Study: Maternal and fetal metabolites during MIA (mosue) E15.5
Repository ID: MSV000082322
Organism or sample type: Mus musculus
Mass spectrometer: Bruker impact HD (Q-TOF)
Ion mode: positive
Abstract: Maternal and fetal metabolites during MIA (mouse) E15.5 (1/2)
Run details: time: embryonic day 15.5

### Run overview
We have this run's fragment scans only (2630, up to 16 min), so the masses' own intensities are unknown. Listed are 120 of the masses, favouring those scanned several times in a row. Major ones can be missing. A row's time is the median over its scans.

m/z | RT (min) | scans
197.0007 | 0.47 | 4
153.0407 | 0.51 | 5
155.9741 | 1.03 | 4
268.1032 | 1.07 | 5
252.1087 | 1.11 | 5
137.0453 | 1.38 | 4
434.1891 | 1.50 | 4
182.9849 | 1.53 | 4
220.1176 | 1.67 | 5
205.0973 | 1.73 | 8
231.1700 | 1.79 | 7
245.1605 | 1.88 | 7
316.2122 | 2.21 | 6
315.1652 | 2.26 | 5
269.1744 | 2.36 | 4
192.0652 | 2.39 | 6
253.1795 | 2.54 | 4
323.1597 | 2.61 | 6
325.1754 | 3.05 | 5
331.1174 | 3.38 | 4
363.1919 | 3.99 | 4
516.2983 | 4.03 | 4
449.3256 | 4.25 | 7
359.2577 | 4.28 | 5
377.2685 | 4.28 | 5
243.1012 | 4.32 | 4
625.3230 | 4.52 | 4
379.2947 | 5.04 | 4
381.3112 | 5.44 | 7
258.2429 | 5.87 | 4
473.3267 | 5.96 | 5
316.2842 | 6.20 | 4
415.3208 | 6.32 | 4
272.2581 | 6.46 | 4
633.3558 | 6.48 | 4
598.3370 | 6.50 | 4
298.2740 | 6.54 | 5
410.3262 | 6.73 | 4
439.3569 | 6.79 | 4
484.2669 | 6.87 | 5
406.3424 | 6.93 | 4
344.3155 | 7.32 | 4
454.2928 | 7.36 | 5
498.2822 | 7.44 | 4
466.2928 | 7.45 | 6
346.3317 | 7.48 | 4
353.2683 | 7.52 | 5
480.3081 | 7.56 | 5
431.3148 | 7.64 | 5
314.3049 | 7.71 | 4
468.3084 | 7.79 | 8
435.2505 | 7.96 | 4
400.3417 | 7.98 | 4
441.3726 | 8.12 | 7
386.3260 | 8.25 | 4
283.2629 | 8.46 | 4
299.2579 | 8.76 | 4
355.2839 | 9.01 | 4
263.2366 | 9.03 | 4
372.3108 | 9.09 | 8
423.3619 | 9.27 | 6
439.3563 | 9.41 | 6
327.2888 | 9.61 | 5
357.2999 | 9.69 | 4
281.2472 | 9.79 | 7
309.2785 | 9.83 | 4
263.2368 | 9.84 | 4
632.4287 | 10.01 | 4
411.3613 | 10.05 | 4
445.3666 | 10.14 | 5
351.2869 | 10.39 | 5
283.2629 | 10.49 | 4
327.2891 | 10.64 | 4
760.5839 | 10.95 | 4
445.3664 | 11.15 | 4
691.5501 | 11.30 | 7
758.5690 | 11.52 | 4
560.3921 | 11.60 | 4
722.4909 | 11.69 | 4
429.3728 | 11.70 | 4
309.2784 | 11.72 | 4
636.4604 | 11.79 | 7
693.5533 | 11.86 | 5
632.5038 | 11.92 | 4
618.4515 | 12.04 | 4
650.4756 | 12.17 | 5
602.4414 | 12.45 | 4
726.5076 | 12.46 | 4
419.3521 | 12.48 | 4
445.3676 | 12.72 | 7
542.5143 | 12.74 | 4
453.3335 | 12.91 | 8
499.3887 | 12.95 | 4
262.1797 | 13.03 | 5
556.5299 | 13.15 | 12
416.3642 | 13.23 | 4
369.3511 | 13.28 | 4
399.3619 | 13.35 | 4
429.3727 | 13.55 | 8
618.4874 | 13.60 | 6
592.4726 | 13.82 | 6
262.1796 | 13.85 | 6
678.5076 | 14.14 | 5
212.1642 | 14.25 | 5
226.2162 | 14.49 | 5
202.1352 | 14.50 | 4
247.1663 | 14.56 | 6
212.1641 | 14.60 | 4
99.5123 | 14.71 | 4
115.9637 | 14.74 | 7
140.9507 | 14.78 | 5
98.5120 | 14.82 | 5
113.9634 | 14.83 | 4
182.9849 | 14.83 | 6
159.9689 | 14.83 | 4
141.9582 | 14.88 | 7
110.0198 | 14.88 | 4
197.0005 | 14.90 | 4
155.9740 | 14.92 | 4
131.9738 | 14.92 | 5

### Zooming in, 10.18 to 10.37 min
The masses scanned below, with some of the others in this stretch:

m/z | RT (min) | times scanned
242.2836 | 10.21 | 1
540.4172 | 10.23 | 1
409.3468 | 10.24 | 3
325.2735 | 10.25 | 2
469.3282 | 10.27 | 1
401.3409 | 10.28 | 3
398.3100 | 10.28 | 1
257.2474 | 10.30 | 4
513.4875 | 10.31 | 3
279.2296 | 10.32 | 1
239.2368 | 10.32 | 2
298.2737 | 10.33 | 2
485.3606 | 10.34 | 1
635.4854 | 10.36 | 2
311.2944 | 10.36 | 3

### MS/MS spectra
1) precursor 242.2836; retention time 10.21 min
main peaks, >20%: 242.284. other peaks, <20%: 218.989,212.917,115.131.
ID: Ion formula probably C16H36N+.

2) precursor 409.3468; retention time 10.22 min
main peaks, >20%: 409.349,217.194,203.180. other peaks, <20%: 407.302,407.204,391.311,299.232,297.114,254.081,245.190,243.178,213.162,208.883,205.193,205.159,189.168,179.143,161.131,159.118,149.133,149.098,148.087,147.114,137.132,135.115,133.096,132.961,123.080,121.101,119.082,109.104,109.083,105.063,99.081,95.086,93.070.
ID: Fragments with one fitting formula: 148.087 C8H10N3+, 123.080 C8H11O+, 121.101 C9H13+, 95.086 C7H11+.

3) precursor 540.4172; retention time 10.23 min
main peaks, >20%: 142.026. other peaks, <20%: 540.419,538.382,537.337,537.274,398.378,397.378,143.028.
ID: Ion C31H59NO4P+, likely [M+H]+ of C31H58NO4P; structure open. (p = 0.78).
Peak formulas, by exact mass:
  142.026 = C2H9NO4P+
  540.419 = C31H59NO4P+ precursor
Structure candidates for C31H58NO4P [M+H]+, most likely first:
  CCC(CCC(C)C1CCC2C3CCC4CC(OP(=O)(O)OCCN)CCC4(C)C3CCC12C)C(C)C (48%)
  not listed (52%)

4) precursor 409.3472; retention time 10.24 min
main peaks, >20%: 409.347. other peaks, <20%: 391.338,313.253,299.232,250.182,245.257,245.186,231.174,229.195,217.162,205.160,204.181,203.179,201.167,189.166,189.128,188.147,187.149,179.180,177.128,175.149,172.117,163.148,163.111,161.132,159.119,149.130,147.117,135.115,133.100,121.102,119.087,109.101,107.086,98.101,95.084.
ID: The ion is C29H45O+. This scan alone may not settle the call.

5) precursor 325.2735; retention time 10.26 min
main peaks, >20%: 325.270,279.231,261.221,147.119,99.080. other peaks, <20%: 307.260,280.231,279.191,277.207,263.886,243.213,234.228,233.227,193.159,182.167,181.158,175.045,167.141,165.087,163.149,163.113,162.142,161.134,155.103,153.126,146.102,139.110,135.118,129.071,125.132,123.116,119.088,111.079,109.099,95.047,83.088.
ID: Ion formula probably C20H37O3+. This scan alone may not settle the call. (p = 0.87).
Peak formulas, by exact mass:
  99.080 = C6H11O+
  123.116 = C9H15+
  125.132 = C9H17+
  153.126 = C10H17O+
  181.158 = C12H21O+
  193.159 = C13H21O+
  233.227 = C17H29+
  261.221 = C18H29O+
  279.231 = C18H31O2+
  325.270 = C20H37O3+ precursor

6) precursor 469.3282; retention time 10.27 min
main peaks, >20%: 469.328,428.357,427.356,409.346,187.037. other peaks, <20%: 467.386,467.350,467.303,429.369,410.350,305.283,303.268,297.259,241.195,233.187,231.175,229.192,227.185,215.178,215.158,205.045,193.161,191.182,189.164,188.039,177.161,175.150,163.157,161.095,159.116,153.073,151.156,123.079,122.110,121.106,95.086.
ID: Ion formula probably C28H46NaO4+.

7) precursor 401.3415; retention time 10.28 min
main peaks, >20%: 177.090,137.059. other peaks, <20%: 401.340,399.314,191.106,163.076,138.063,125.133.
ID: Tentative formulas, best first: C27H45O2+ 0.59. Assuming C27H45O2+: peaks explained: 191.106 C12H15O2+, 177.090 C11H13O2+, 137.059 C8H9O2+, 125.133 C9H17+.

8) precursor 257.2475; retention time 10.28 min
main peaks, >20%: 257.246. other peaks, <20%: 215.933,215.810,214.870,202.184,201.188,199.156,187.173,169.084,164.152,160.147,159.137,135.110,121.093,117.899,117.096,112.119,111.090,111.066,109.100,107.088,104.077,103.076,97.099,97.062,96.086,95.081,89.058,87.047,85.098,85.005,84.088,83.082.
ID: The ion is C16H33O2+. Possibly formed in the source.

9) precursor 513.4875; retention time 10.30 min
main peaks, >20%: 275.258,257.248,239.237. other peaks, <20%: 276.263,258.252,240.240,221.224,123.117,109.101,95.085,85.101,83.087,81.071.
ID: The ion is C32H65O4+. (p = 1.00).
Peak formulas, by exact mass:
  85.101 = C6H13+
  95.085 = C7H11+
  109.101 = C8H13+
  123.117 = C9H15+
  239.237 = C16H31O+
  257.248 = C16H33O2+
  275.258 = C16H35O3+

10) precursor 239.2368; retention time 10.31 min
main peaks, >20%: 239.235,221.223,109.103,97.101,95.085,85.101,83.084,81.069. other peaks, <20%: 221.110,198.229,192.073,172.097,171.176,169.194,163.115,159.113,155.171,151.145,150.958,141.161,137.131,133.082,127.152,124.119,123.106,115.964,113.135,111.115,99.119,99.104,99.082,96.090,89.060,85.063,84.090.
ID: The ion is C16H31O+. Possibly formed in the source. (p = 0.97).
Peak formulas, by exact mass:
  81.069 = C6H9+
  85.101 = C6H13+
  95.085 = C7H11+
  97.101 = C7H13+
  169.194 = C12H25+
  239.235 = C16H31O+ precursor

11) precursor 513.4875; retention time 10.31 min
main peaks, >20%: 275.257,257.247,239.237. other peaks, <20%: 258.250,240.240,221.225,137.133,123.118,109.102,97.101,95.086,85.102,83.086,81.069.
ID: The ion is C32H65O4+. (p = 1.00). Likely class: Fatty Acyls.
Peak formulas, by exact mass:
  81.069 = C6H9+
  85.102 = C6H13+
  95.086 = C7H11+
  239.237 = C16H31O+
  257.247 = C16H33O2+
  275.257 = C16H35O3+

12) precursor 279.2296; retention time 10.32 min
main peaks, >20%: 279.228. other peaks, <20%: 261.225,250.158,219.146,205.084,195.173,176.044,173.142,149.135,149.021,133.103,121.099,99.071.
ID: The ion is C16H32NaO2+. This ion alone may not settle the call.

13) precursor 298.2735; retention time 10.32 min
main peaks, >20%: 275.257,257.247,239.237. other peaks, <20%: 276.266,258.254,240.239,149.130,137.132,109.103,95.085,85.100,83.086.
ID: The ion is C18H36NO2+. (p = 0.95).
Peak formulas, by exact mass:
  83.086 = C6H11+
  95.085 = C7H11+
  239.237 = C16H31O+
  257.247 = C16H33O2+

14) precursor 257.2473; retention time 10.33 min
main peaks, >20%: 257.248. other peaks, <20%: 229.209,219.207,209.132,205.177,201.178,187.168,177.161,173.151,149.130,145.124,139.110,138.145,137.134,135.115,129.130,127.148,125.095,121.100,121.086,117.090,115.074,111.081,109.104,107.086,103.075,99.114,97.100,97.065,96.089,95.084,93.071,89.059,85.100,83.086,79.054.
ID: The ion is C16H33O2+. (p = 1.00). Likely class: Fatty Acyls. Possibly formed in the source.
Peak formulas, by exact mass:
  79.054 = C6H7+
  83.086 = C6H11+
  93.071 = C7H9+
  97.065 = C6H9O+
  103.075 = C5H11O2+
  107.086 = C8H11+
  111.081 = C7H11O+
  117.090 = C6H13O2+
  121.100 = C9H13+
  125.095 = C8H13O+
  127.148 = C9H19+
  187.168 = C11H23O2+
  257.248 = C16H33O2+ precursor

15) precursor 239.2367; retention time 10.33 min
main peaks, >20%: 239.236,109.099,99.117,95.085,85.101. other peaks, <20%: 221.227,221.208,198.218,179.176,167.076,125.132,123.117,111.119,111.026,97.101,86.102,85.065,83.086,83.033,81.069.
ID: The ion is C16H31O+. (p = 1.00). Likely class: Fatty Acyls. Possibly formed in the source.
Peak formulas, by exact mass:
  81.069 = C6H9+
  83.086 = C6H11+
  85.065 = C5H9O+
  85.101 = C6H13+
  95.085 = C7H11+
  97.101 = C7H13+
  99.117 = C7H15+
  123.117 = C9H15+
  125.132 = C9H17+
  239.236 = C16H31O+ precursor

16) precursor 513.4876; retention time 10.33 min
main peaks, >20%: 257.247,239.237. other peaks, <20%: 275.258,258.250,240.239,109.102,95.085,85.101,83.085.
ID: The ion is C32H65O4+. (p = 1.00). Likely class: Fatty Acyls.
Peak formulas, by exact mass:
  83.085 = C6H11+
  85.101 = C6H13+
  95.085 = C7H11+
  239.237 = C16H31O+
  257.247 = C16H33O2+
  275.258 = C16H35O3+

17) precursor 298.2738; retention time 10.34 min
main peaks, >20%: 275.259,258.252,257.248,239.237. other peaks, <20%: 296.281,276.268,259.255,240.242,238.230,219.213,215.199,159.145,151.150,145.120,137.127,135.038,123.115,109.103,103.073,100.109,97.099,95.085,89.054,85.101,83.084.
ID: The ion is C18H36NO2+. This ion alone may not settle the call.

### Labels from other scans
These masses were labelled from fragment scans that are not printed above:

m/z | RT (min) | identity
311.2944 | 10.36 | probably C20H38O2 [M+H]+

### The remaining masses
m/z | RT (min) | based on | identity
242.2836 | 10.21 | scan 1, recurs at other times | tentatively C16H36N+ (perhaps background, or a peak's tail)
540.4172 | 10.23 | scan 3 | probably C31H58NO4P [M+H]+
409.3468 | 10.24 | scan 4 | probably C29H45O+
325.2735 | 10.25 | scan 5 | tentatively C20H37O3+
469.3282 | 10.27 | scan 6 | tentatively C28H46NaO4+
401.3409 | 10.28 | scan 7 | unknown
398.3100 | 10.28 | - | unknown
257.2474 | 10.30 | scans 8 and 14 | probably C16H33O2+
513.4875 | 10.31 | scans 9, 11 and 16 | C32H65O4+
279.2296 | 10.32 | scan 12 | probably C16H32NaO2+
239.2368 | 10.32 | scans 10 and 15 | probably C16H31O+
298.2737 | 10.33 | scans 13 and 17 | C18H36NO2+
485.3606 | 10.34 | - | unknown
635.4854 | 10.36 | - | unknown